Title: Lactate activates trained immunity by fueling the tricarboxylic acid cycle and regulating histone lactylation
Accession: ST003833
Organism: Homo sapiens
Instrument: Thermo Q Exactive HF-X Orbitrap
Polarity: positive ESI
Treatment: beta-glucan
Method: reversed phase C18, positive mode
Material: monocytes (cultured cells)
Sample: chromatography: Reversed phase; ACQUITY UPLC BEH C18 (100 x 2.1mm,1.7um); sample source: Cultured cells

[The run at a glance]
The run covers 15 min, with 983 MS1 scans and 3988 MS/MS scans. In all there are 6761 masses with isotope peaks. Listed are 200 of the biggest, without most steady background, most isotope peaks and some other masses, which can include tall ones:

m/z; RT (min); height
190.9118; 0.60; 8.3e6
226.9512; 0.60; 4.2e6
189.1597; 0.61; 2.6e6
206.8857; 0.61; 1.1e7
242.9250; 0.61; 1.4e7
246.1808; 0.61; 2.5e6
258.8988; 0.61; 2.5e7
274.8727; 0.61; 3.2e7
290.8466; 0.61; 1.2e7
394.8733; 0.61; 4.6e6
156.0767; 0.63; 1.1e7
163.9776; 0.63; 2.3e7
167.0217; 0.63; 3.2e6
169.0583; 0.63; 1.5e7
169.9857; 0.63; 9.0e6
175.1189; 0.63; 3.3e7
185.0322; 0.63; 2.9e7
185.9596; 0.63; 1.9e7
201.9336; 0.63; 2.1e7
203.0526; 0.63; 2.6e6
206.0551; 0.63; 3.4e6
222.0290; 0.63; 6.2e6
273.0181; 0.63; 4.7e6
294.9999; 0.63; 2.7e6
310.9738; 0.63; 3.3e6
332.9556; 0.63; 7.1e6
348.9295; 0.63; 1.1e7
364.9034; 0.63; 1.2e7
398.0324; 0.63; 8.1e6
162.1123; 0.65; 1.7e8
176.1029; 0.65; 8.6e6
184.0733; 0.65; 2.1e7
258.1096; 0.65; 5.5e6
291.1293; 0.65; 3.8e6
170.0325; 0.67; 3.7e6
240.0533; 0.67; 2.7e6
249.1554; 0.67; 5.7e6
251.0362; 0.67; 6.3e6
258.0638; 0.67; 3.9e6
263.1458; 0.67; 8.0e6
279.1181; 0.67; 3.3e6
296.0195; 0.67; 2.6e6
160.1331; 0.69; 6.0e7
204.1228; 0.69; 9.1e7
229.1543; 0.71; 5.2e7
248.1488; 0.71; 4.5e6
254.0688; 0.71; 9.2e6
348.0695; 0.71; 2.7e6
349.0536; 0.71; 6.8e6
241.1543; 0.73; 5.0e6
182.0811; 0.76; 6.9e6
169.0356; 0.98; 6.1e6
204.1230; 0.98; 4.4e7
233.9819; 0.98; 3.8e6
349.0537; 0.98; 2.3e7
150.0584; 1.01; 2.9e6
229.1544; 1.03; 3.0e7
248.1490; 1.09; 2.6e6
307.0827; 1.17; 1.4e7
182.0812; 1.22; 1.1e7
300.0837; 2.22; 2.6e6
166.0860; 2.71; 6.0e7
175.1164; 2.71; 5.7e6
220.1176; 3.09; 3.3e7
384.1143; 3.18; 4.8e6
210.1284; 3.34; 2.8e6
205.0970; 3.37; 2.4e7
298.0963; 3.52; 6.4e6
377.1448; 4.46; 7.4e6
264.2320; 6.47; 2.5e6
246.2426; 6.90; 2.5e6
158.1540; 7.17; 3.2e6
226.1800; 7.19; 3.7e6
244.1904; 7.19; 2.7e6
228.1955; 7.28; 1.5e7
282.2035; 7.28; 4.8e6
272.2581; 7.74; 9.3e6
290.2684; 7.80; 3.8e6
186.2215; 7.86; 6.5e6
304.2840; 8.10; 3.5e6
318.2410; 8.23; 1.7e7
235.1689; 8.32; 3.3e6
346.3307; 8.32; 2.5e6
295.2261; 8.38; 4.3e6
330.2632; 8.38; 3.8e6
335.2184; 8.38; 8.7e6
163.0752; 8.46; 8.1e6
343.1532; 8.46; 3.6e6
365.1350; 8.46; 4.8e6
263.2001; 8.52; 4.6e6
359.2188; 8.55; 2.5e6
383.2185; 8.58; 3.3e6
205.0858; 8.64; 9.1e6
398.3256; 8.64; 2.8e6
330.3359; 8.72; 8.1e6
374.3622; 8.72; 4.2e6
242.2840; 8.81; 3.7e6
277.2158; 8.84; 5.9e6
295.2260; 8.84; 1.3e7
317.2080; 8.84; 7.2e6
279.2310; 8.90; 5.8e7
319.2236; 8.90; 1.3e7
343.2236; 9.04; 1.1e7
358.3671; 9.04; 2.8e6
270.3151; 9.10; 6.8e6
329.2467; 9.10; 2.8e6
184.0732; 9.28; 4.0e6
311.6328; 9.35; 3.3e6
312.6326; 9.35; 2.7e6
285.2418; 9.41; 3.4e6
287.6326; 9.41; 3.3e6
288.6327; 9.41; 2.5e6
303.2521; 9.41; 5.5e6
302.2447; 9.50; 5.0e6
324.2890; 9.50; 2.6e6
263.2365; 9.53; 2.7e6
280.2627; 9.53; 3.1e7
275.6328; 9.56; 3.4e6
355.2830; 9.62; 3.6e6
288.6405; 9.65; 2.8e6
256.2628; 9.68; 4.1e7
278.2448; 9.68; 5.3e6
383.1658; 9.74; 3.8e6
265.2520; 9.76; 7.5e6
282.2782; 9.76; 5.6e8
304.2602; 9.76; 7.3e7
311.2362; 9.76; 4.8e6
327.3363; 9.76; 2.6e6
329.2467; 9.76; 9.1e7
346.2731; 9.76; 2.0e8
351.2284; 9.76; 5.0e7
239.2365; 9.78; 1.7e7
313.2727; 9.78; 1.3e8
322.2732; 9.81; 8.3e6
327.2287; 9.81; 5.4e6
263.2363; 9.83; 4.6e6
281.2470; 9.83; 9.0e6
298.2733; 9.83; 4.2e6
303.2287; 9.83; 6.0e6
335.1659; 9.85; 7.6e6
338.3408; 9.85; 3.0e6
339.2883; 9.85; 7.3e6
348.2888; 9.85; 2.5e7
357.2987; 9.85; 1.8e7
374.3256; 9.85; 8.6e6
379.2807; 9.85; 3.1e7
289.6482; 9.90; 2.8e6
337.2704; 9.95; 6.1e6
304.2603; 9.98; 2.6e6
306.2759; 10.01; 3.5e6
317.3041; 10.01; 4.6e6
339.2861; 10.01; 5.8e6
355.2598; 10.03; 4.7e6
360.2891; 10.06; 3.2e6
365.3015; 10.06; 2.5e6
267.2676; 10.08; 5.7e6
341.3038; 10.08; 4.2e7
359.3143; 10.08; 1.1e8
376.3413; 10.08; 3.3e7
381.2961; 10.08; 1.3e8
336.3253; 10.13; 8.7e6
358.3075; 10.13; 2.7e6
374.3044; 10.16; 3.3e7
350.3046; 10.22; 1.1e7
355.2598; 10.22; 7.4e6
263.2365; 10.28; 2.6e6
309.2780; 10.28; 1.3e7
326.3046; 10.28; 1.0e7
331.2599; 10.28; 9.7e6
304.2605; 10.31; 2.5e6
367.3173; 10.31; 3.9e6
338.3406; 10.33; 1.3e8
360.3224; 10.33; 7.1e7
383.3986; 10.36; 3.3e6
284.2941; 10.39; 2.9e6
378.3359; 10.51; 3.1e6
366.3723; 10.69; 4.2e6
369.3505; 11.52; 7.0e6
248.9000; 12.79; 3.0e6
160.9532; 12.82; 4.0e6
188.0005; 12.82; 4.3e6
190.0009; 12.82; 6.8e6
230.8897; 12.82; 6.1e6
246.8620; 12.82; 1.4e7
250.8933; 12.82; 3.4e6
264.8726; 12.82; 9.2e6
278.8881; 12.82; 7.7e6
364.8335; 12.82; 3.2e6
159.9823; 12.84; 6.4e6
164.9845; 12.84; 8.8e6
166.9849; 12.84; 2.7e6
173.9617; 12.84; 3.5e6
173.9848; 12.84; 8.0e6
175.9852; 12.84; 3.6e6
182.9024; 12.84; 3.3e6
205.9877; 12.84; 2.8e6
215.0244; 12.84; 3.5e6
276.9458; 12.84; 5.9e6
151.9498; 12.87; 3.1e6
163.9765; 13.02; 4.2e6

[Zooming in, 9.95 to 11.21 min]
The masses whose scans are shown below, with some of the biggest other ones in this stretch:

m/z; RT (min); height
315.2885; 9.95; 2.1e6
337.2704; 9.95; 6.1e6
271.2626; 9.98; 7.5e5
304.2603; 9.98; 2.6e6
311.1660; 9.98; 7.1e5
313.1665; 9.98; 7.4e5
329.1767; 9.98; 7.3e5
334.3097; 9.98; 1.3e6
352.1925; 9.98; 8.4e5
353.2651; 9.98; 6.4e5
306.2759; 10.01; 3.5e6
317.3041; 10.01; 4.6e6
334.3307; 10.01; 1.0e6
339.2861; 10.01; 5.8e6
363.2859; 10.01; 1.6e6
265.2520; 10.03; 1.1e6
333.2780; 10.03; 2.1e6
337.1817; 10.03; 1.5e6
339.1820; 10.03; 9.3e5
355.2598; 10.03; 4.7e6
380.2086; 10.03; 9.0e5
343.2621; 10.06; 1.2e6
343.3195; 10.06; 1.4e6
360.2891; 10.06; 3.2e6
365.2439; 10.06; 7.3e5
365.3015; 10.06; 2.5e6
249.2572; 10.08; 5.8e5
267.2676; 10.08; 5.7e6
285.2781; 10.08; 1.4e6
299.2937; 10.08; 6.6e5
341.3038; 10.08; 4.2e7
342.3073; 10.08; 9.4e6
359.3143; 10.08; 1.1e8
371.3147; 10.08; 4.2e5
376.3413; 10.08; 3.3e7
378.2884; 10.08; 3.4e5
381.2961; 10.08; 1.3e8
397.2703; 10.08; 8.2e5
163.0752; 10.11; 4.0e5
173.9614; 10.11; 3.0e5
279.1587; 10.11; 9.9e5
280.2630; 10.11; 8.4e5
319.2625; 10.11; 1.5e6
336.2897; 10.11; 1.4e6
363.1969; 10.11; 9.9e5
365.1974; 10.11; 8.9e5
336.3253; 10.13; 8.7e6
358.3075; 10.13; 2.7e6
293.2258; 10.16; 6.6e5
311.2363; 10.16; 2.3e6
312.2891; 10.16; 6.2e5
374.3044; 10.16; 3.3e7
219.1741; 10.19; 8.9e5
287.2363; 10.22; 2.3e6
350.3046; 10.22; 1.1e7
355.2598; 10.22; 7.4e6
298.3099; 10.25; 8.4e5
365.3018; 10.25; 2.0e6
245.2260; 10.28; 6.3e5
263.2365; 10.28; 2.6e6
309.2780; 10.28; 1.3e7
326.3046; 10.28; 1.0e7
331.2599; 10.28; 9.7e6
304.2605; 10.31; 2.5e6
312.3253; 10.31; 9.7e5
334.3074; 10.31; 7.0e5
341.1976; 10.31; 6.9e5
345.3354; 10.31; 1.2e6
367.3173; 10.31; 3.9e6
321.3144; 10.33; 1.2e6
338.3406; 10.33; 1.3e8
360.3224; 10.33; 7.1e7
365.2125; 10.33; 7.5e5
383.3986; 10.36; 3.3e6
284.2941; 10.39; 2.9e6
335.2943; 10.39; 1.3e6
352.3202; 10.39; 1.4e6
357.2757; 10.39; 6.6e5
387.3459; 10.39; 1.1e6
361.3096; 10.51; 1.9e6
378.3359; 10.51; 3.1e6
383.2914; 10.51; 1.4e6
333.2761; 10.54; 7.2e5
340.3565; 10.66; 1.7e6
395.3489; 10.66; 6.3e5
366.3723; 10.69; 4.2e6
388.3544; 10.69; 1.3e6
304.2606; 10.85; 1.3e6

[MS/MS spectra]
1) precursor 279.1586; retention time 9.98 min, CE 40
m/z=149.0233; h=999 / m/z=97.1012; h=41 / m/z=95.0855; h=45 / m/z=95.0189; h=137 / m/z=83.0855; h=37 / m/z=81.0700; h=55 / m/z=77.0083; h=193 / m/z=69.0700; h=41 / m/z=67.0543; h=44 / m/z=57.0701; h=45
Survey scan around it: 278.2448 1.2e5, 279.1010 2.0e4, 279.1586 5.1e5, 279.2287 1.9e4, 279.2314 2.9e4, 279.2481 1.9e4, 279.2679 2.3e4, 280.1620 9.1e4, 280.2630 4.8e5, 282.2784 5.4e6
C16H23O4+; most likely C16H22O4 as [M+H]+. No structure assigned. (p = 0.76). Class: Benzene and substituted derivatives.
Annotated peaks:
- 57.0701 = C4H9+
- 67.0543 = C5H7+
- 69.0700 = C5H9+
- 81.0700 = C6H9+
- 95.0855 = C7H11+
- 97.1012 = C7H13+
- 149.0233 = C8H5O3+
Possible structures for C16H22O4 [M+H]+ (probability):
- Diisobutyl phthalate, CC(C)COC(=O)c1ccccc1C(=O)OCC(C)C, p=0.11
- Dibutyl phthalate, CCCCOC(=O)c1ccccc1C(=O)OCCCC, p=0.07
- Octyl hydrogen phthalate, CCCCCCCCOC(=O)c1ccccc1C(=O)O, p=0.06
- Butyl isobutyl phthalate, CCCCOC(=O)c1ccccc1C(=O)OCC(C)C, p=0.04
- CCC(C)OC(=O)c1ccccc1C(=O)OCC(C)C, p=0.03
- something else, p=0.69

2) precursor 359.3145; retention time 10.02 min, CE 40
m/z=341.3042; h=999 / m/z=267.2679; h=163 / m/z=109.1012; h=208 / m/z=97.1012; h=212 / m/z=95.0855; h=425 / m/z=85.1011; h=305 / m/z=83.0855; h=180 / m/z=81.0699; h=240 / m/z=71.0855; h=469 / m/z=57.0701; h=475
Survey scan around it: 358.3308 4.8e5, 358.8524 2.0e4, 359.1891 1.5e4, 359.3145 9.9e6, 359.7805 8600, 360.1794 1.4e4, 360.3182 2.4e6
MG 18:0, C21H42O4, [M+H]+ (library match). Compound class: monoacylglycerol.
Annotated peaks:
- 57.0701 = C4H9+
- 71.0855 = C5H11+
- 81.0699 = C6H9+
- 83.0855 = C6H11+
- 85.1011 = C6H13+
- 95.0855 = C7H11+
- 97.1012 = C7H13+
- 109.1012 = C8H13+
- 267.2679 = C18H35O+ loss of C3H8O3
- 341.3042 = C21H41O3+ loss of H2O

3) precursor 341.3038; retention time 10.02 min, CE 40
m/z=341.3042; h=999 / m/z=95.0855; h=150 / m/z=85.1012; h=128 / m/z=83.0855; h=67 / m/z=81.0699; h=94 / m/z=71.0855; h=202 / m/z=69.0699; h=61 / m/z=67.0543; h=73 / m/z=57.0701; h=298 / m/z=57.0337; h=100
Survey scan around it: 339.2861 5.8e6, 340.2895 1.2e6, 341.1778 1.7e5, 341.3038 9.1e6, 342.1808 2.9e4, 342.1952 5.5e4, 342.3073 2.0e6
Comes out with scan 2, and together they fit one molecule, C21H42O4, as [M+H]+ there and [M+H-H2O]+ here. The ion is then C21H41O3+.
Annotated peaks:
- 57.0337 = C3H5O+
- 57.0701 = C4H9+
- 67.0543 = C5H7+
- 69.0699 = C5H9+
- 71.0855 = C5H11+
- 81.0699 = C6H9+
- 83.0855 = C6H11+
- 85.1012 = C6H13+
- 95.0855 = C7H11+
- 341.3042 = C21H41O3+ (precursor)

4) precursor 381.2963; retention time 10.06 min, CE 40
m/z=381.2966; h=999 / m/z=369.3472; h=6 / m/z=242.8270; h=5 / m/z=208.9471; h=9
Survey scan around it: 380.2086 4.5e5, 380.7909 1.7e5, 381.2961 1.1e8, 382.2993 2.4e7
Appears at about the same time as scan 2, and the two masses fit one molecule, C21H42O4, as [M+H]+ there and [M+Na]+ here. That would make the ion C21H42NaO4+.

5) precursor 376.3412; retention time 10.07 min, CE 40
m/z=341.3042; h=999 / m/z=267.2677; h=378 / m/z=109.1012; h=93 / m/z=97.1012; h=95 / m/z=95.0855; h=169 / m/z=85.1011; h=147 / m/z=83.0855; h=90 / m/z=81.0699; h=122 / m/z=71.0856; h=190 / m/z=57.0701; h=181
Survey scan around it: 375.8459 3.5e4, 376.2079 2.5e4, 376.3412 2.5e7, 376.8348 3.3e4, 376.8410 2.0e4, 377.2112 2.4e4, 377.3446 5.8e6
Elutes with scan 2, and the two masses fit one molecule, C21H42O4, as [M+H]+ there and [M+NH4]+ here. [M+NH4]+ of C21H42O4. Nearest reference: MG 18:0; the fit is partial. Compound class: monoacylglycerol.
Annotated peaks:
- 71.0856 = C5H11+
- 81.0699 = C6H9+
- 83.0855 = C6H11+
- 85.1011 = C6H13+
- 95.0855 = C7H11+
- 97.1012 = C7H13+
- 109.1012 = C8H13+
- 267.2677 = C18H35O+
- 341.3042 = C21H41O3+ loss of H2O + NH3

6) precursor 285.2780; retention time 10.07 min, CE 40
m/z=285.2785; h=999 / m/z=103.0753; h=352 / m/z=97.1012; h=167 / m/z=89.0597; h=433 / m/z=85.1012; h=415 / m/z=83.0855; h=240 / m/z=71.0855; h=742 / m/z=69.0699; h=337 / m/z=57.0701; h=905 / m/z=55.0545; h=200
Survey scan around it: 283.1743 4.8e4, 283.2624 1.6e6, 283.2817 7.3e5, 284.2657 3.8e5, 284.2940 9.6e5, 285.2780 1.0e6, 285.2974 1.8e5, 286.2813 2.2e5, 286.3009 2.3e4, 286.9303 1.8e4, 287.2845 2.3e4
Tentatively stearic acid, CCCCCCCCCCCCCCCCCC(=O)O or a related isomer (C18H36O2, [M+H]+). (p = 0.51). Class: Fatty Acyls.
Annotated peaks:
- 55.0545 = C4H7+
- 57.0701 = C4H9+
- 69.0699 = C5H9+
- 71.0855 = C5H11+
- 83.0855 = C6H11+
- 85.1012 = C6H13+
- 97.1012 = C7H13+
- 103.0753 = C5H11O2+
- 285.2785 = C18H37O2+ (precursor)

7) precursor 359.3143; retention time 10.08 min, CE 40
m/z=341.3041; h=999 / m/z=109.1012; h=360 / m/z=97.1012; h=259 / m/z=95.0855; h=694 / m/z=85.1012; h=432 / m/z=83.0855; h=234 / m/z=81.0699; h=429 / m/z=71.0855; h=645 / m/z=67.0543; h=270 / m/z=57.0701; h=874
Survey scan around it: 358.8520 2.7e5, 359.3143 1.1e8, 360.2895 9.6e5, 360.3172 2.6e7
MG 18:0, C21H42O4, [M+H]+ (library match). Belongs to monoacylglycerol.
Annotated peaks:
- 57.0701 = C4H9+
- 67.0543 = C5H7+
- 71.0855 = C5H11+
- 81.0699 = C6H9+
- 83.0855 = C6H11+
- 85.1012 = C6H13+
- 95.0855 = C7H11+
- 97.1012 = C7H13+
- 109.1012 = C8H13+
- 341.3041 = C21H41O3+ loss of H2O

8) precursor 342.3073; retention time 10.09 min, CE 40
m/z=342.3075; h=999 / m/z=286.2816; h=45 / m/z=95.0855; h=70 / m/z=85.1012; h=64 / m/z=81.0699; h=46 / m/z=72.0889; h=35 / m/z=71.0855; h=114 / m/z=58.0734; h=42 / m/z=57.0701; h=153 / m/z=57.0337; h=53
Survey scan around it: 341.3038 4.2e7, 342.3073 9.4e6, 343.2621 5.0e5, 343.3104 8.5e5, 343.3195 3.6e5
Probably MG 18:0, C21H42O4, as [M+H-H2O]+. What was isolated is the M+1 isotope of that ion. (p = 0.72)

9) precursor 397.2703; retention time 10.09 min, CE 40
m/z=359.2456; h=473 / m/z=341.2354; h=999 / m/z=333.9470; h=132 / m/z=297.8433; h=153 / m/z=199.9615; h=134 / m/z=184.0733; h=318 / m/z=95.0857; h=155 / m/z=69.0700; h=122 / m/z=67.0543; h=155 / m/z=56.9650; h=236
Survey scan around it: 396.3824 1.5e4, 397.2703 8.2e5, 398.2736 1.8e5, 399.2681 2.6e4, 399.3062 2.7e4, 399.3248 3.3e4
Elutes with scan 2, and together they fit one molecule, C21H42O4, as [M+H]+ there and [M+K]+ here. From this scan alone: Low-mass fragments fit 95.0857 C7H11+, 69.0700 C5H9+, 67.0543 C5H7+.

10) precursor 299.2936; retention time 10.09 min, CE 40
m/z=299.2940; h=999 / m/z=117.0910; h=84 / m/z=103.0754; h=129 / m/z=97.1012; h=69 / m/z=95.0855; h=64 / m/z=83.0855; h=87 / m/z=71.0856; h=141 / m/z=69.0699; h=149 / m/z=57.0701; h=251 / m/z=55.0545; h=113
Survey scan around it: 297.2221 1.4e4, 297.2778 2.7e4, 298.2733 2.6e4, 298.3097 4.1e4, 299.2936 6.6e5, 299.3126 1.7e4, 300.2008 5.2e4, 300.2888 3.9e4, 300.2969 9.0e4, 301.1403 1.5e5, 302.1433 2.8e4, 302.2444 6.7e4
C19H39O2+; most likely C19H38O2 as [M+H]+. No structure assigned. (p = 0.95). Class: Fatty Acyls.
Annotated peaks:
- 55.0545 = C4H7+
- 57.0701 = C4H9+
- 69.0699 = C5H9+
- 71.0856 = C5H11+
- 83.0855 = C6H11+
- 95.0855 = C7H11+
- 97.1012 = C7H13+
- 103.0754 = C5H11O2+
- 117.0910 = C6H13O2+
- 299.2940 = C19H39O2+ (precursor)

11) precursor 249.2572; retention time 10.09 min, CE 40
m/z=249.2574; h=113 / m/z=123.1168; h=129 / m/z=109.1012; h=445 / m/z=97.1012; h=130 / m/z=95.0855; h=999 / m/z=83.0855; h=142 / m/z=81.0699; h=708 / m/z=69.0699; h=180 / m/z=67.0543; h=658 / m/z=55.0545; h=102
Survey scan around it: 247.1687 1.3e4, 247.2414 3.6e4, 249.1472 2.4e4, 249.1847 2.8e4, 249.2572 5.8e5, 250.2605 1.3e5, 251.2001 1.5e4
Appears at about the same time as scan 6, and the two masses fit one molecule, C18H36O2, as [M+H]+ there and [M+H-2H2O]+ here. So this ion is probably C18H33+.
Annotated peaks:
- 55.0545 = C4H7+
- 67.0543 = C5H7+
- 69.0699 = C5H9+
- 81.0699 = C6H9+
- 83.0855 = C6H11+
- 95.0855 = C7H11+
- 97.1012 = C7H13+
- 109.1012 = C8H13+
- 123.1168 = C9H15+
- 249.2574 = C18H33+ (precursor)

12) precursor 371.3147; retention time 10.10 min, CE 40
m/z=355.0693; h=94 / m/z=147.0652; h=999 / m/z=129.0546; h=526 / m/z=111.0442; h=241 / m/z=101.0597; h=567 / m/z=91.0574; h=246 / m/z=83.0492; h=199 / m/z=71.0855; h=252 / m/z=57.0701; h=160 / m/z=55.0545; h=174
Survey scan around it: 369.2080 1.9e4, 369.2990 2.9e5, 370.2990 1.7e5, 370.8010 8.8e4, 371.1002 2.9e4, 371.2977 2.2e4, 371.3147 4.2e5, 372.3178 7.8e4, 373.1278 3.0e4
C22H42O4, [M+H]+: Di(2-ethylhexyl) adipate or an isomer (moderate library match). CCCCC(CC)COC(=O)CCCCC(=O)OCC(CC)CCCC. Belongs to Lipids and lipid-like molecules > Fatty Acyls.
Annotated peaks:
- 55.0545 = C4H7+
- 57.0701 = C4H9+
- 71.0855 = C5H11+
- 83.0492 = C5H7O+
- 101.0597 = C5H9O2+
- 111.0442 = C6H7O2+
- 129.0546 = C6H9O3+
- 147.0652 = C6H11O4+

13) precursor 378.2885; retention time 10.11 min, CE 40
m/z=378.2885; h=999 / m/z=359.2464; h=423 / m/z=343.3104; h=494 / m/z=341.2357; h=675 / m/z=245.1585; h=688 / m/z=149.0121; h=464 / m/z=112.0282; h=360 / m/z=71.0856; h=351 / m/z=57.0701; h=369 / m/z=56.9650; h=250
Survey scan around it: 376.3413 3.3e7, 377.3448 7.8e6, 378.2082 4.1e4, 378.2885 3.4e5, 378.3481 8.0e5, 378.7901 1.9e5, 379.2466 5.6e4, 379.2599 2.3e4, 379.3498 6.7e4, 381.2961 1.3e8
Low-mass fragments fit 71.0856 C5H11+, 57.0701 C4H9+. The spectrum may be mixed.

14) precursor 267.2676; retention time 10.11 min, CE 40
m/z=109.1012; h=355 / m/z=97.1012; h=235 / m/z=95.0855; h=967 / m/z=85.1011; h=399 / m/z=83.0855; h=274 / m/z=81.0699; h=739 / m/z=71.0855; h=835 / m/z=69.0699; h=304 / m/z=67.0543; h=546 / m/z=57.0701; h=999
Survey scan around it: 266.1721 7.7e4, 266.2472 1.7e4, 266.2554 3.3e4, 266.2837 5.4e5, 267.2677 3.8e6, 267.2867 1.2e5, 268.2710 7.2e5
Comes out with scan 2, whose fragments include this mass, so it may be a piece formed before the scan. Going by this scan only: Composition C18H35O+; not identified further. (p = 1.00).
Annotated peaks:
- 57.0701 = C4H9+
- 67.0543 = C5H7+
- 69.0699 = C5H9+
- 71.0855 = C5H11+
- 81.0699 = C6H9+
- 83.0855 = C6H11+
- 85.1011 = C6H13+
- 95.0855 = C7H11+
- 97.1012 = C7H13+
- 109.1012 = C8H13+

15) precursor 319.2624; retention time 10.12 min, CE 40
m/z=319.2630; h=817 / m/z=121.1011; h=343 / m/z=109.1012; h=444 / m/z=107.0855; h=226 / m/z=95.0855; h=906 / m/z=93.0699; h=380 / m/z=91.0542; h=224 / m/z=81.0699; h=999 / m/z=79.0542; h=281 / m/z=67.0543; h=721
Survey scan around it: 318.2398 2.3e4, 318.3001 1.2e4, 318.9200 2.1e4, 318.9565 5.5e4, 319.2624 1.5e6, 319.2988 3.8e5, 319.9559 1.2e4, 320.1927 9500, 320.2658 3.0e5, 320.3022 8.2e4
Composition C21H35O2+; not identified further. (p = 1.00).
Annotated peaks:
- 67.0543 = C5H7+
- 79.0542 = C6H7+
- 81.0699 = C6H9+
- 91.0542 = C7H7+
- 93.0699 = C7H9+
- 95.0855 = C7H11+
- 107.0855 = C8H11+
- 109.1012 = C8H13+
- 121.1011 = C9H13+
- 319.2630 = C21H35O2+ (precursor)

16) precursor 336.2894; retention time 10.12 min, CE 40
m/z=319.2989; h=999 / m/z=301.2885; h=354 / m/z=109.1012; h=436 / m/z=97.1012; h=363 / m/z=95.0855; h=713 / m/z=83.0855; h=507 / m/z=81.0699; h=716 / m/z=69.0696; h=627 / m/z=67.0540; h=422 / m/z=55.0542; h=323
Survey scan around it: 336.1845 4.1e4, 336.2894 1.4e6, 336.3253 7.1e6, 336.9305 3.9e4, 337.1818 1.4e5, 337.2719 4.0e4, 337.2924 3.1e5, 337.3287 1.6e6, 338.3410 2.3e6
Composition C21H38NO2+; not identified further. (p = 0.96) The spectrum may be mixed.
Annotated peaks:
- 55.0542 = C4H7+
- 67.0540 = C5H7+
- 69.0696 = C5H9+
- 81.0699 = C6H9+
- 83.0855 = C6H11+
- 95.0855 = C7H11+
- 97.1012 = C7H13+
- 109.1012 = C8H13+

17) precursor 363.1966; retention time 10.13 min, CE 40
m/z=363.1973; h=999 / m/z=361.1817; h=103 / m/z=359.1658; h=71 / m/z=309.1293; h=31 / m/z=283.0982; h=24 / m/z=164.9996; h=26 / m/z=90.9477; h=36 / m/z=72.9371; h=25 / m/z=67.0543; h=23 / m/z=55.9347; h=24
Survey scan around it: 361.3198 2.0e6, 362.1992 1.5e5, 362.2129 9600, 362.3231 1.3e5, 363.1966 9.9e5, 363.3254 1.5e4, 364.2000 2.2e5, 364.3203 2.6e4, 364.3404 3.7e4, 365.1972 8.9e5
Low-mass fragments fit 67.0543 C5H7+.

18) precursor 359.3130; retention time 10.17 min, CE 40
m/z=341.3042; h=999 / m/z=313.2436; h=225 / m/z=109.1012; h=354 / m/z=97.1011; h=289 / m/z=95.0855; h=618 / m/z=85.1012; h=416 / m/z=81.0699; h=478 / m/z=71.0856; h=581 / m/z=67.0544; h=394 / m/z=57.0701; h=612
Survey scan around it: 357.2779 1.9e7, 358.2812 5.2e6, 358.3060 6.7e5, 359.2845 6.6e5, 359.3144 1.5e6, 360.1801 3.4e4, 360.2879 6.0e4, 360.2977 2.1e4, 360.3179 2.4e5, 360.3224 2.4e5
Tentative: MG 18:0 (C21H42O4, [M+H]+). Compound class: monoacylglycerol.
Annotated peaks:
- 57.0701 = C4H9+
- 67.0544 = C5H7+
- 71.0856 = C5H11+
- 81.0699 = C6H9+
- 85.1012 = C6H13+
- 95.0855 = C7H11+
- 97.1011 = C7H13+
- 109.1012 = C8H13+
- 341.3042 = C21H41O3+ loss of H2O

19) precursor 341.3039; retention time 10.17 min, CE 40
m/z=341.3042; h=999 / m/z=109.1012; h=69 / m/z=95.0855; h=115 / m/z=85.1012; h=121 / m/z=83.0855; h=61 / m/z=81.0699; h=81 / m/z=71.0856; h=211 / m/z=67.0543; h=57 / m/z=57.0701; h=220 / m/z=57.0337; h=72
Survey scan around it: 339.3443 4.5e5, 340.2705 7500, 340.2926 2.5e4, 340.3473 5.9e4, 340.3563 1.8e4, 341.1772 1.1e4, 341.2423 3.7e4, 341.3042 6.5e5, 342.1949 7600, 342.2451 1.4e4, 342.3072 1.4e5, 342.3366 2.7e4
Comes out with scan 2, and together they fit one molecule, C21H42O4, as [M+H]+ there and [M+H-H2O]+ here. That would make the ion C21H41O3+.
Annotated peaks:
- 57.0337 = C3H5O+
- 57.0701 = C4H9+
- 67.0543 = C5H7+
- 71.0856 = C5H11+
- 81.0699 = C6H9+
- 83.0855 = C6H11+
- 85.1012 = C6H13+
- 95.0855 = C7H11+
- 109.1012 = C8H13+
- 341.3042 = C21H41O3+ (precursor)

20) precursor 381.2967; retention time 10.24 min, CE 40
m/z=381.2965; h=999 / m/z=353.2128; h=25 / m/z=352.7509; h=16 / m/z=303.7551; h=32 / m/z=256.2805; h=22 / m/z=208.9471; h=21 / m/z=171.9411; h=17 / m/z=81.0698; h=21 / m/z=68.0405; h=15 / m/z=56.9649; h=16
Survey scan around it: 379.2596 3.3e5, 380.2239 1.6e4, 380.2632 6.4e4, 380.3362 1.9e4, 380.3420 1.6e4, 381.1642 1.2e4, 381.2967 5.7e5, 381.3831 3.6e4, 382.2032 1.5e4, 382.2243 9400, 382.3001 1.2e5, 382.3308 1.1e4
This mass peaks at the same time as that of scan 2, and together they fit one molecule, C21H42O4, as [M+H]+ there and [M+Na]+ here. So this ion is probably C21H42NaO4+.

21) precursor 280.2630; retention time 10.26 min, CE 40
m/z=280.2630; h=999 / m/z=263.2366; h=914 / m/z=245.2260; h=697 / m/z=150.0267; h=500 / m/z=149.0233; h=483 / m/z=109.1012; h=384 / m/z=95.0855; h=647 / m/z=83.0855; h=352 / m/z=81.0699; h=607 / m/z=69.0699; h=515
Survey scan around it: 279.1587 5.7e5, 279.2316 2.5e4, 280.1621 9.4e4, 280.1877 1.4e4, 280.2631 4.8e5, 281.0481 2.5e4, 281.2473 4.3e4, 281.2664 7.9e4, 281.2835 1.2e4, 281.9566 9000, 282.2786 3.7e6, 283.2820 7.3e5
A weak lead: FA 18:2 amide, C18H33NO, [M+H]+. (p = 0.65).
Annotated peaks:
- 69.0699 = C5H9+
- 81.0699 = C6H9+
- 83.0855 = C6H11+
- 95.0855 = C7H11+
- 109.1012 = C8H13+
- 245.2260 = C18H29+ loss of H2O + NH3
- 263.2366 = C18H31O+ loss of NH3
- 280.2630 = C18H34NO+ (precursor)

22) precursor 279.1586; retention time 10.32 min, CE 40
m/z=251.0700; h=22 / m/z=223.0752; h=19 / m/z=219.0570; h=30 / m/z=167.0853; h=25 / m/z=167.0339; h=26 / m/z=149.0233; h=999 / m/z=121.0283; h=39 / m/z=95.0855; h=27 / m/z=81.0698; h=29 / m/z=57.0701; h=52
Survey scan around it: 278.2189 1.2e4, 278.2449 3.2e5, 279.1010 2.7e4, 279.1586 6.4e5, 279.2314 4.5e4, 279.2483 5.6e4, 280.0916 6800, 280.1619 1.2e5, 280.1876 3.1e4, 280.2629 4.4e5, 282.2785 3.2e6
C16H23O4+; most likely C16H22O4 as [M+H]+. No structure assigned. (p = 0.98). Class: Benzene and substituted derivatives.
Annotated peaks:
- 57.0701 = C4H9+
- 149.0233 = C8H5O3+

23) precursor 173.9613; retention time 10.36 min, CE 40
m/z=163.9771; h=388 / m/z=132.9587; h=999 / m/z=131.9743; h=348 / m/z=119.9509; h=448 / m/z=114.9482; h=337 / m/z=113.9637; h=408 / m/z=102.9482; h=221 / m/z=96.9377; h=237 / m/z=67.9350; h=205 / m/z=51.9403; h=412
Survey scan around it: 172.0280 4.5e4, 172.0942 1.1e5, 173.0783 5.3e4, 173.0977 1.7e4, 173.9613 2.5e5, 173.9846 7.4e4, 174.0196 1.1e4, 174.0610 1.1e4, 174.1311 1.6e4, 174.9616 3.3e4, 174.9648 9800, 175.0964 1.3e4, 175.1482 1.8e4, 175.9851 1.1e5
Likely inorganic or metal-containing ion. (p = 0.80)

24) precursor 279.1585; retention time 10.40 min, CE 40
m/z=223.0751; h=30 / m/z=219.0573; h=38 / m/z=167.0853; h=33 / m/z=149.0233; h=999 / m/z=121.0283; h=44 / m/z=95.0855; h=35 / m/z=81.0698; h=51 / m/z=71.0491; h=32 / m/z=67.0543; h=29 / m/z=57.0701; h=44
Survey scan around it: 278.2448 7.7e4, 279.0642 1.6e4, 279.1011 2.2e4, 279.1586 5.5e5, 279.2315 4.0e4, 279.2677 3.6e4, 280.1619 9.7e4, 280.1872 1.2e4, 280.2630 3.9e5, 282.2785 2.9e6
C16H23O4+; most likely C16H22O4 as [M+H]+. No structure assigned. (p = 0.96). Class: Benzene and substituted derivatives.
Annotated peaks:
- 57.0701 = C4H9+
- 81.0698 = C6H9+
- 121.0283 = C7H5O2+
- 149.0233 = C8H5O3+

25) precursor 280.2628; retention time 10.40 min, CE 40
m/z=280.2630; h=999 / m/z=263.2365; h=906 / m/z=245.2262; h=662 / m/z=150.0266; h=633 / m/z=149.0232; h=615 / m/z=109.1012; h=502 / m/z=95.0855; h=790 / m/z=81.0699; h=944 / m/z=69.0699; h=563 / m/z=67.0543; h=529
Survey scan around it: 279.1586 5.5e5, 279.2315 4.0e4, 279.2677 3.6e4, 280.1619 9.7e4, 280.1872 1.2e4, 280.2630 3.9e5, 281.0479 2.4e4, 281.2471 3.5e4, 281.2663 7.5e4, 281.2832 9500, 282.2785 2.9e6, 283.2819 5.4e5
A weak lead: FA 18:2 amide, C18H33NO, [M+H]+. (p = 0.65).
Annotated peaks:
- 67.0543 = C5H7+
- 69.0699 = C5H9+
- 81.0699 = C6H9+
- 95.0855 = C7H11+
- 109.1012 = C8H13+
- 245.2262 = C18H29+ loss of H2O + NH3
- 263.2365 = C18H31O+ loss of NH3
- 280.2630 = C18H34NO+ (precursor)

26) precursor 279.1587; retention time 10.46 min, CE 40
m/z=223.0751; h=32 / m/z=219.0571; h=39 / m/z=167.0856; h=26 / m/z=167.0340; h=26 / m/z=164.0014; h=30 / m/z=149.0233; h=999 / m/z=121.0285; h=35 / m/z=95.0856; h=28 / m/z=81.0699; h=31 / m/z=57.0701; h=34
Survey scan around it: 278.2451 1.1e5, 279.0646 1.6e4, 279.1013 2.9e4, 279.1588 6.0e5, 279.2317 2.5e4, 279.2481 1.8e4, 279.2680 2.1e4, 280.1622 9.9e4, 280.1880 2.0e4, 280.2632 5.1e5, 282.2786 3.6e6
[M+H]+ of C16H22O4; probably Dibutyl phthalate, CCCCOC(=O)c1ccccc1C(=O)OCCCC or a near isomer. (p = 0.79). Class: Benzene and substituted derivatives.
Annotated peaks:
- 149.0233 = C8H5O3+

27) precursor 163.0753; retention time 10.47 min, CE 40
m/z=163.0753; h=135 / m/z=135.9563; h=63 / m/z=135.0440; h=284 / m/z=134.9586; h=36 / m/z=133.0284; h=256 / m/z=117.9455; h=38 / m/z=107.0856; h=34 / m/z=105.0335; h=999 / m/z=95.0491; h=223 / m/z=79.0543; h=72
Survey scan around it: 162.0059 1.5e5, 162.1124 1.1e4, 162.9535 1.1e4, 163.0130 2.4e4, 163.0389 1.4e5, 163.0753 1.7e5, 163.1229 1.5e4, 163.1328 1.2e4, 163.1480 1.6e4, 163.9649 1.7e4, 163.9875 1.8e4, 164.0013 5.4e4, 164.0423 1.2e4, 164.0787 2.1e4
C10H11O2+; most likely C10H10O2 as [M+H]+. No structure assigned. (p = 0.77) The spectrum may be mixed.
Annotated peaks:
- 79.0543 = C6H7+ loss of C4H4O2
- 95.0491 = C6H7O+ loss of C4H4O
- 105.0335 = C7H5O+ loss of C3H6O
- 133.0284 = C8H5O2+ loss of C2H6
- 135.0440 = C8H7O2+ loss of C2H4
- 163.0753 = C10H11O2+ (precursor)
Possible structures for C10H10O2 [M+H]+ (probability):
- cyclopropyl benzoate, O=C(OC1CC1)c1ccccc1, p=0.23
- Allyl benzoate, C=CCOC(=O)c1ccccc1, p=0.20
- 1-(7-methoxycyclohepta-1,3,4,6-tetraen-1-yl)ethanone, COC1=CC=C=CC=C1C(C)=O, p=0.10
- something else, p=0.47

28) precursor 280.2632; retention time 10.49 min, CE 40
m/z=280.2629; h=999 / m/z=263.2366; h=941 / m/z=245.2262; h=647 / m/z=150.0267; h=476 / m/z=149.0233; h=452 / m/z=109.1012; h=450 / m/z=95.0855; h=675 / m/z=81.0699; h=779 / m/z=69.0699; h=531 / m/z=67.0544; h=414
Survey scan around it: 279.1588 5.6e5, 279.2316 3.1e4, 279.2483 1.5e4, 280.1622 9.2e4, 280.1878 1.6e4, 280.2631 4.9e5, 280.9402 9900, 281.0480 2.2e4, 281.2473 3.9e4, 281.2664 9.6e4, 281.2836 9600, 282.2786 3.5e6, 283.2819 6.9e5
A weak lead: FA 18:2 amide, C18H33NO, [M+H]+. (p = 0.66).
Annotated peaks:
- 67.0544 = C5H7+
- 69.0699 = C5H9+
- 81.0699 = C6H9+
- 95.0855 = C7H11+
- 109.1012 = C8H13+
- 245.2262 = C18H29+ loss of H2O + NH3
- 263.2366 = C18H31O+ loss of NH3
- 280.2629 = C18H34NO+ (precursor)

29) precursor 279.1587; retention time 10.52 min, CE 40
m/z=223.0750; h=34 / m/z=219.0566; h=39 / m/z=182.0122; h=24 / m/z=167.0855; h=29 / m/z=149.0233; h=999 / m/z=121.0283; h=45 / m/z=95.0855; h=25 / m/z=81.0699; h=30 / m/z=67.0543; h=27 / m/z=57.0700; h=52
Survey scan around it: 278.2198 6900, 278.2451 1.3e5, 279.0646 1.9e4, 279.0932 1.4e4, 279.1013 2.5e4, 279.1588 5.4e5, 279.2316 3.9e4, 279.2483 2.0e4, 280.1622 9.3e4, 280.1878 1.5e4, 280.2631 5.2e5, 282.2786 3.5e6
C16H23O4+; most likely C16H22O4 as [M+H]+. No structure assigned. (p = 0.96). Class: Benzene and substituted derivatives.
Annotated peaks:
- 57.0700 = C4H9+
- 121.0283 = C7H5O2+
- 149.0233 = C8H5O3+

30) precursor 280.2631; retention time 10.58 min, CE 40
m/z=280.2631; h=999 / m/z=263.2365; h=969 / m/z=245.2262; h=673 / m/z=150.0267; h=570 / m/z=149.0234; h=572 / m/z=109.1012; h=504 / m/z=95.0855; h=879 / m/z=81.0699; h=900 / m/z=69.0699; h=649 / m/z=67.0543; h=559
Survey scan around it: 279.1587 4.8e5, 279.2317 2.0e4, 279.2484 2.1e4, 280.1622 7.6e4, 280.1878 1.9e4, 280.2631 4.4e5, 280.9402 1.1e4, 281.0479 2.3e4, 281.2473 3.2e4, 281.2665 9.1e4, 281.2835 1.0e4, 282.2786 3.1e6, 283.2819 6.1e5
A weak lead: FA 18:2 amide, C18H33NO, [M+H]+. (p = 0.65).
Annotated peaks:
- 67.0543 = C5H7+
- 69.0699 = C5H9+
- 81.0699 = C6H9+
- 95.0855 = C7H11+
- 109.1012 = C8H13+
- 245.2262 = C18H29+ loss of H2O + NH3
- 263.2365 = C18H31O+ loss of NH3
- 280.2631 = C18H34NO+ (precursor)

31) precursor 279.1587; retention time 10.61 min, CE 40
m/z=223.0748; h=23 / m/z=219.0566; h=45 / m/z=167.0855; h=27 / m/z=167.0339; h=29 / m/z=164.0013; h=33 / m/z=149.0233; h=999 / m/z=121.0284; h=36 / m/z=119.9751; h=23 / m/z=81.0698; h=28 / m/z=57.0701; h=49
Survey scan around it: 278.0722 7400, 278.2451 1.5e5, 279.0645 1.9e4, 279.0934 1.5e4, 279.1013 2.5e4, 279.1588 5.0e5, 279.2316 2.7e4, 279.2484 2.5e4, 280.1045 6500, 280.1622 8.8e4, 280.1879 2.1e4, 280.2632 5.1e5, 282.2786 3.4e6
[M+H]+ of C16H22O4; probably Dibutyl phthalate, CCCCOC(=O)c1ccccc1C(=O)OCCCC or a near isomer. (p = 0.80). Class: Benzene and substituted derivatives.
Annotated peaks:
- 57.0701 = C4H9+
- 149.0233 = C8H5O3+

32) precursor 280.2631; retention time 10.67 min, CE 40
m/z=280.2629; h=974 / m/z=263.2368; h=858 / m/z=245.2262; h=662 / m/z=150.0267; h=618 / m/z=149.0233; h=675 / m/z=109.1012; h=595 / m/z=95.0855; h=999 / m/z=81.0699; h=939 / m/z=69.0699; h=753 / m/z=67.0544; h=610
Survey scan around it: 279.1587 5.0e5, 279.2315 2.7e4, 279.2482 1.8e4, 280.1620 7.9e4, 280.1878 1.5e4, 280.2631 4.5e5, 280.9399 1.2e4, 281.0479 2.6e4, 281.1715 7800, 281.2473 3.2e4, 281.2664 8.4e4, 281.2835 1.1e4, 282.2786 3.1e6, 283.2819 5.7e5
A weak lead: FA 18:2 amide, C18H33NO, [M+H]+. (p = 0.66).
Annotated peaks:
- 67.0544 = C5H7+
- 69.0699 = C5H9+
- 81.0699 = C6H9+
- 95.0855 = C7H11+
- 109.1012 = C8H13+
- 245.2262 = C18H29+ loss of H2O + NH3
- 263.2368 = C18H31O+ loss of NH3
- 280.2629 = C18H34NO+ (precursor)

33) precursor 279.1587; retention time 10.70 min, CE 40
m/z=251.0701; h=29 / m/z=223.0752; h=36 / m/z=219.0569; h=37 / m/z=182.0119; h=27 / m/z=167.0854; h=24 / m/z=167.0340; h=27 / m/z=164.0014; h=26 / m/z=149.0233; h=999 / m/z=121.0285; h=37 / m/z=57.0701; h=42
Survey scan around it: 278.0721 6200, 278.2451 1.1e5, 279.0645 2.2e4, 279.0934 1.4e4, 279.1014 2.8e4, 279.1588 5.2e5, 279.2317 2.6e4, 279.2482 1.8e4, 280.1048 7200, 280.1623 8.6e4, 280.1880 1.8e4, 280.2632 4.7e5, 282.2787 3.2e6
C16H23O4+; most likely C16H22O4 as [M+H]+. No structure assigned. (p = 0.97). Class: Benzene and substituted derivatives.
Annotated peaks:
- 57.0701 = C4H9+
- 149.0233 = C8H5O3+

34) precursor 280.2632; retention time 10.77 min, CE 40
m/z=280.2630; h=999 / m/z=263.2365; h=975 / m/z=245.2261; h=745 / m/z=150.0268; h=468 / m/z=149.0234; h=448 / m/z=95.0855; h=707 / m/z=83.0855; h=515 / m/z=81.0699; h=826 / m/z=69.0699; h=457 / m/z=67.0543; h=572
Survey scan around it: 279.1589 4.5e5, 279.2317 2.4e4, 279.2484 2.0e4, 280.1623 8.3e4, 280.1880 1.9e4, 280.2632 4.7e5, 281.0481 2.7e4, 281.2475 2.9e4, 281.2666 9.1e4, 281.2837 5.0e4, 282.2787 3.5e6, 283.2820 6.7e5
A weak lead: FA 18:2 amide, C18H33NO, [M+H]+. (p = 0.66).
Annotated peaks:
- 67.0543 = C5H7+
- 69.0699 = C5H9+
- 81.0699 = C6H9+
- 83.0855 = C6H11+
- 95.0855 = C7H11+
- 245.2261 = C18H29+ loss of H2O + NH3
- 263.2365 = C18H31O+ loss of NH3
- 280.2630 = C18H34NO+ (precursor)

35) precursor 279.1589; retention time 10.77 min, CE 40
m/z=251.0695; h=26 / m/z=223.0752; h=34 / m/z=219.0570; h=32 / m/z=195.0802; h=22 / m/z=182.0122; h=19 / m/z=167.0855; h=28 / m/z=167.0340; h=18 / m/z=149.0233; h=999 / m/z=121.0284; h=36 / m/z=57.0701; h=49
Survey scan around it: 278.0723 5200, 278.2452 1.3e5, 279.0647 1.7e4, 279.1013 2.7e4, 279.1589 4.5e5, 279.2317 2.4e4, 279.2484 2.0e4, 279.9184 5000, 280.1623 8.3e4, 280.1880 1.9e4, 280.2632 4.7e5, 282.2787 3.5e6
[M+H]+ of C16H22O4; probably Dibutyl phthalate, CCCCOC(=O)c1ccccc1C(=O)OCCCC or a near isomer. (p = 0.80). Class: Benzene and substituted derivatives.
Annotated peaks:
- 57.0701 = C4H9+
- 149.0233 = C8H5O3+

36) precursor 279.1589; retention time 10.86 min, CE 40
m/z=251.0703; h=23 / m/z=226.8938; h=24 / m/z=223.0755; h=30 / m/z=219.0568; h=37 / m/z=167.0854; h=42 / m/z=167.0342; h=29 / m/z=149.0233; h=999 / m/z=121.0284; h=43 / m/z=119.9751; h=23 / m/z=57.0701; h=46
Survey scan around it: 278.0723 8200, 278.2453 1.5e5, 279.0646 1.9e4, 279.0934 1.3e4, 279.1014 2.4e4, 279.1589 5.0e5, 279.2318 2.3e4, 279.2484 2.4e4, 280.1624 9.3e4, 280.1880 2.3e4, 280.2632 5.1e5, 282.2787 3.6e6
[M+H]+ of C16H22O4; probably Dibutyl phthalate, CCCCOC(=O)c1ccccc1C(=O)OCCCC or a near isomer. (p = 0.80). Class: Benzene and substituted derivatives.
Annotated peaks:
- 57.0701 = C4H9+
- 121.0284 = C7H5O2+
- 149.0233 = C8H5O3+
- 167.0854 = C13H11+

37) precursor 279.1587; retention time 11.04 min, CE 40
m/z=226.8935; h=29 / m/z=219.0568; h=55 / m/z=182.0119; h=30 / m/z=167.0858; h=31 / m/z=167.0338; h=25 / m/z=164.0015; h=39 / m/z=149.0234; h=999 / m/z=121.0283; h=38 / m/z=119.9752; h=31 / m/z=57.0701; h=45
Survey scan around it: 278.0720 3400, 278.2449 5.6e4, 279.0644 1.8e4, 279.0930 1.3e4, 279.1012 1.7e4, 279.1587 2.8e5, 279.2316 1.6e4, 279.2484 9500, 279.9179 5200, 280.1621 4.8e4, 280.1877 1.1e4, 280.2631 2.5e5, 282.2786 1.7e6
[M+H]+ of C16H22O4; probably Dibutyl phthalate, CCCCOC(=O)c1ccccc1C(=O)OCCCC or a near isomer. (p = 0.79). Class: Benzene and substituted derivatives.
Annotated peaks:
- 57.0701 = C4H9+
- 149.0234 = C8H5O3+

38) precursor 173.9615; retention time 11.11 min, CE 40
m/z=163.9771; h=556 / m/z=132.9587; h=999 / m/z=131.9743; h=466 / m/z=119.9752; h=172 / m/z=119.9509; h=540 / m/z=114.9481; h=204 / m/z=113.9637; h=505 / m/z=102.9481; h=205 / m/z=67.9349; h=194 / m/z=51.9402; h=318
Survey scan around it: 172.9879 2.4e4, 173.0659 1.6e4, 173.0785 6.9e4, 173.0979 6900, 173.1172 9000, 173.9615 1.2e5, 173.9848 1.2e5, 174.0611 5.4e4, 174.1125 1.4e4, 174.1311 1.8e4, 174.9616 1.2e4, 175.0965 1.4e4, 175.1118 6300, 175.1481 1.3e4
Likely inorganic or metal-containing ion. (p = 0.80) The spectrum may be mixed.

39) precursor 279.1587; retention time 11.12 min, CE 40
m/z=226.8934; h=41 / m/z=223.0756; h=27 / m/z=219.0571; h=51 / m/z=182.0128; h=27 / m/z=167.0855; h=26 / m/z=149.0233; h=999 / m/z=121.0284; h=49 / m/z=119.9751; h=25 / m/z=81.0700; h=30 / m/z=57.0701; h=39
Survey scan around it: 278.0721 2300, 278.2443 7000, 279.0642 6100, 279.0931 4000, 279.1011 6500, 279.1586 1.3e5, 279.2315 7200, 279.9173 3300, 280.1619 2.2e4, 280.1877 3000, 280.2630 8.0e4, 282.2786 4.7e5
[M+H]+ of C16H22O4; probably Dibutyl phthalate, CCCCOC(=O)c1ccccc1C(=O)OCCCC or a near isomer. (p = 0.80). Class: Benzene and substituted derivatives.
Annotated peaks:
- 121.0284 = C7H5O2+
- 149.0233 = C8H5O3+

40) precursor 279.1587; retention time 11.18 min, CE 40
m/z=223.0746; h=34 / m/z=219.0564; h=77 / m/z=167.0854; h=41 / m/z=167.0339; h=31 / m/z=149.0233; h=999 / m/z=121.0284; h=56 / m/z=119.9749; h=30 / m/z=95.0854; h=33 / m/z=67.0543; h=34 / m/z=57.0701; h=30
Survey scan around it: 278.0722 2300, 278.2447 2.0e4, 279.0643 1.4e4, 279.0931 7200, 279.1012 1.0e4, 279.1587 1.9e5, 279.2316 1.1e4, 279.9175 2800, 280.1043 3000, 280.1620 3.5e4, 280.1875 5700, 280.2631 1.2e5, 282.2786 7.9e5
C16H23O4+; most likely C16H22O4 as [M+H]+. No structure assigned. (p = 0.84). Class: Benzene and substituted derivatives.
Annotated peaks:
- 121.0284 = C7H5O2+
- 149.0233 = C8H5O3+
- 167.0854 = C13H11+
Possible structures for C16H22O4 [M+H]+ (probability):
- Diisobutyl phthalate, CC(C)COC(=O)c1ccccc1C(=O)OCC(C)C, p=0.14
- Octyl hydrogen phthalate, CCCCCCCCOC(=O)c1ccccc1C(=O)O, p=0.12
- Dibutyl phthalate, CCCCOC(=O)c1ccccc1C(=O)OCCCC, p=0.10
- Butyl isobutyl phthalate, CCCCOC(=O)c1ccccc1C(=O)OCC(C)C, p=0.05
- CC(C)COC(=O)c1ccccc1C(=O)OC(C)(C)C, p=0.03
- something else, p=0.56

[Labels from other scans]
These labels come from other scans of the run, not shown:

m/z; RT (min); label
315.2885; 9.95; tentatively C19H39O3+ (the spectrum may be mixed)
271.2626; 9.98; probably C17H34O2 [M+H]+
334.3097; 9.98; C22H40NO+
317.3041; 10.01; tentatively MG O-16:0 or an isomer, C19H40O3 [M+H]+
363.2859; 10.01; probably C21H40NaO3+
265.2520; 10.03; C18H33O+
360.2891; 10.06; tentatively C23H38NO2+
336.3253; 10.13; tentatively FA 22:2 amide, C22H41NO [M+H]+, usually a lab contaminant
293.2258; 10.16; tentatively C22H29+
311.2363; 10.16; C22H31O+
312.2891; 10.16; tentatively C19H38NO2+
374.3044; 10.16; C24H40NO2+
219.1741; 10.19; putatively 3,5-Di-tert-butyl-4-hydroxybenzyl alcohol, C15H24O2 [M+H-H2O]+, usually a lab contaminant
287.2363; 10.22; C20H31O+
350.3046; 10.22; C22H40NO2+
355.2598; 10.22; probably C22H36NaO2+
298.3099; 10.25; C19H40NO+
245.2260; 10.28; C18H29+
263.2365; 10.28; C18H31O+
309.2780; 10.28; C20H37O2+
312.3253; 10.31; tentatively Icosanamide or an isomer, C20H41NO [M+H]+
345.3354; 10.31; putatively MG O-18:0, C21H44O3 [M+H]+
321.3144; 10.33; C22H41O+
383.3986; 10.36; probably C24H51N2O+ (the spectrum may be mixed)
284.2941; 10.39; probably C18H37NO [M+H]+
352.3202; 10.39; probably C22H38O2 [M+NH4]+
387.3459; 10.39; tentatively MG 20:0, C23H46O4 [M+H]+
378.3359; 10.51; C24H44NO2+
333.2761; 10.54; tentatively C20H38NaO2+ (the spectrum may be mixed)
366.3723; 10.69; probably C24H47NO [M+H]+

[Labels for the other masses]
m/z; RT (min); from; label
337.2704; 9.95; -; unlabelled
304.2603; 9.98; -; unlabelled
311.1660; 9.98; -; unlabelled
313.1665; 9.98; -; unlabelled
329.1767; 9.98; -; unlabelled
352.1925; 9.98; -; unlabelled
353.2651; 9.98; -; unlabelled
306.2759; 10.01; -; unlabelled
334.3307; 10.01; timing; probably [M+NH4]+ of the molecule that gives 317.3041 (tentatively MG O-16:0 or an isomer)
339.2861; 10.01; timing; probably [M+Na]+ of the molecule that gives 317.3041 (tentatively MG O-16:0 or an isomer)
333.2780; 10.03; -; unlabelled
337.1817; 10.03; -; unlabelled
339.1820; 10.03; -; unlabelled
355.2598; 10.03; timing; probably [M+K]+ of the molecule that gives 317.3041 (tentatively MG O-16:0 or an isomer)
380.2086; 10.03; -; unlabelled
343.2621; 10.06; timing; probably [M+H]+ of the molecule that gives 360.2891 (tentatively C23H34O2)
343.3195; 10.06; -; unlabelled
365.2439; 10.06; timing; probably [M+Na]+ of the molecule that gives 360.2891 (tentatively C23H34O2)
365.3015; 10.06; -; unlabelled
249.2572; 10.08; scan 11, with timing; probably [M+H-2H2O]+ of the molecule that gives 285.2781 (tentatively stearic acid or an isomer)
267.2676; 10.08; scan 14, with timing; C18H35O+, probably an in-source fragment of the molecule that gives 359.3143 (putatively MG 18:0)
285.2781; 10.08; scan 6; tentatively stearic acid or an isomer, C18H36O2 [M+H]+
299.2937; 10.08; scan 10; probably C19H38O2 [M+H]+
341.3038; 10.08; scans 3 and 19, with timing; probably [M+H-H2O]+ of the molecule that gives 359.3143 (putatively MG 18:0)
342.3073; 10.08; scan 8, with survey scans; probably an isotope peak of 341.3038
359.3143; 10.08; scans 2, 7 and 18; putatively MG 18:0, C21H42O4 [M+H]+
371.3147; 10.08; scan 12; tentatively Di(2-ethylhexyl) adipate or an isomer, C22H42O4 [M+H]+, usually a lab contaminant
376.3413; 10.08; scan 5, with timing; probably [M+NH4]+ of the molecule that gives 359.3143 (putatively MG 18:0)
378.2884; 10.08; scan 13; unlabelled
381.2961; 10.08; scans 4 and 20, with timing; probably [M+Na]+ of the molecule that gives 359.3143 (putatively MG 18:0)
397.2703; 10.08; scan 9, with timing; probably [M+K]+ of the molecule that gives 359.3143 (putatively MG 18:0)
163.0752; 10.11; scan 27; probably C10H10O2 [M+H]+ (the spectrum may be mixed)
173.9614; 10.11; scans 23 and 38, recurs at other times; probably an inorganic or metal-containing ion (perhaps background, or a peak's tail)
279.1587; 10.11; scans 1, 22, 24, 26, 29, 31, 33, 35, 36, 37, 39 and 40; likely Dibutyl phthalate or an isomer, C16H22O4 [M+H]+, usually a lab contaminant
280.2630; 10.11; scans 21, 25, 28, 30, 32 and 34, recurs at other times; tentatively FA 18:2 amide, C18H33NO [M+H]+ (perhaps background, or a peak's tail)
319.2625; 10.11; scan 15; C21H35O2+
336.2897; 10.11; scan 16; C21H38NO2+ (the spectrum may be mixed)
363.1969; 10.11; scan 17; unlabelled
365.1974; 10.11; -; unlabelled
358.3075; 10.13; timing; probably [M+Na]+ of the molecule that gives 336.3253 (tentatively FA 22:2 amide), usually a lab contaminant
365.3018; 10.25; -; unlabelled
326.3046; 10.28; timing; probably [M+NH4]+ of the molecule that gives 309.2780 (C20H36O2)
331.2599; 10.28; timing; probably [M+Na]+ of the molecule that gives 309.2780 (C20H36O2)
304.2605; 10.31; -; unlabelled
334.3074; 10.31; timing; probably [M+Na]+ of the molecule that gives 312.3253 (tentatively Icosanamide or an isomer)
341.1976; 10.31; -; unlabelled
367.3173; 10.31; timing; probably [M+Na]+ of the molecule that gives 345.3354 (putatively MG O-18:0)
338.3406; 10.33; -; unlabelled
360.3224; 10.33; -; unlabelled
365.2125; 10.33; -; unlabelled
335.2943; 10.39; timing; probably [M+H]+ of the molecule that gives 352.3202 (C22H38O2)
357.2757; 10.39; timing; probably [M+Na]+ of the molecule that gives 352.3202 (C22H38O2)
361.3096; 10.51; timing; probably [M+H]+ of the molecule that gives 378.3359 (C24H40O2)
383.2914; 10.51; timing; probably [M+Na]+ of the molecule that gives 378.3359 (C24H40O2)
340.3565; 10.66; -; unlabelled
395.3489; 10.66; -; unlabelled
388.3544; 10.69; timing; probably [M+Na]+ of the molecule that gives 366.3723 (C24H47NO)
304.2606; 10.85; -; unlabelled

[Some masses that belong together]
- At 10.01 min, 4 masses probably come from one molecule, tentatively MG O-16:0 or an isomer (C19H40O3): 317.3041 [M+H]+, 339.2861 [M+Na]+, 334.3307 [M+NH4]+ and 355.2598 [M+K]+.
- At 10.06 min, 3 masses probably come from one molecule, C23H34O2: 360.2891 [M+NH4]+, 343.2621 [M+H]+ and 365.2439 [M+Na]+.
- At 10.08 min, 6 masses probably come from one molecule, putatively MG 18:0 (C21H42O4): 359.3143 [M+H]+, 381.2961 [M+Na]+, 376.3413 [M+NH4]+, 397.2703 [M+K]+, 341.3038 [M+H-H2O]+ and 267.2676 fragment.
- At 10.08 min, 2 masses probably come from one molecule, tentatively stearic acid or an isomer (C18H36O2): 285.2781 [M+H]+ and 249.2572 [M+H-2H2O]+.
- At 10.13 min, 2 masses probably come from one molecule, tentatively FA 22:2 amide (C22H41NO), usually a lab contaminant: 336.3253 [M+H]+ and 358.3075 [M+Na]+.
- At 10.28 min, 3 masses probably come from one molecule, C20H36O2: 309.2780 [M+H]+, 331.2599 [M+Na]+ and 326.3046 [M+NH4]+.
- At 10.31 min, 2 masses probably come from one molecule, putatively MG O-18:0 (C21H44O3): 345.3354 [M+H]+ and 367.3173 [M+Na]+.
- At 10.31 min, 2 masses probably come from one molecule, tentatively Icosanamide or an isomer (C20H41NO): 312.3253 [M+H]+ and 334.3074 [M+Na]+.
- At 10.39 min, 3 masses probably come from one molecule, C22H38O2: 352.3202 [M+NH4]+, 335.2943 [M+H]+ and 357.2757 [M+Na]+.
- At 10.51 min, 3 masses probably come from one molecule, C24H40O2: 378.3359 [M+NH4]+, 361.3096 [M+H]+ and 383.2914 [M+Na]+.
- At 10.69 min, 2 masses probably come from one molecule, C24H47NO: 366.3723 [M+H]+ and 388.3544 [M+Na]+.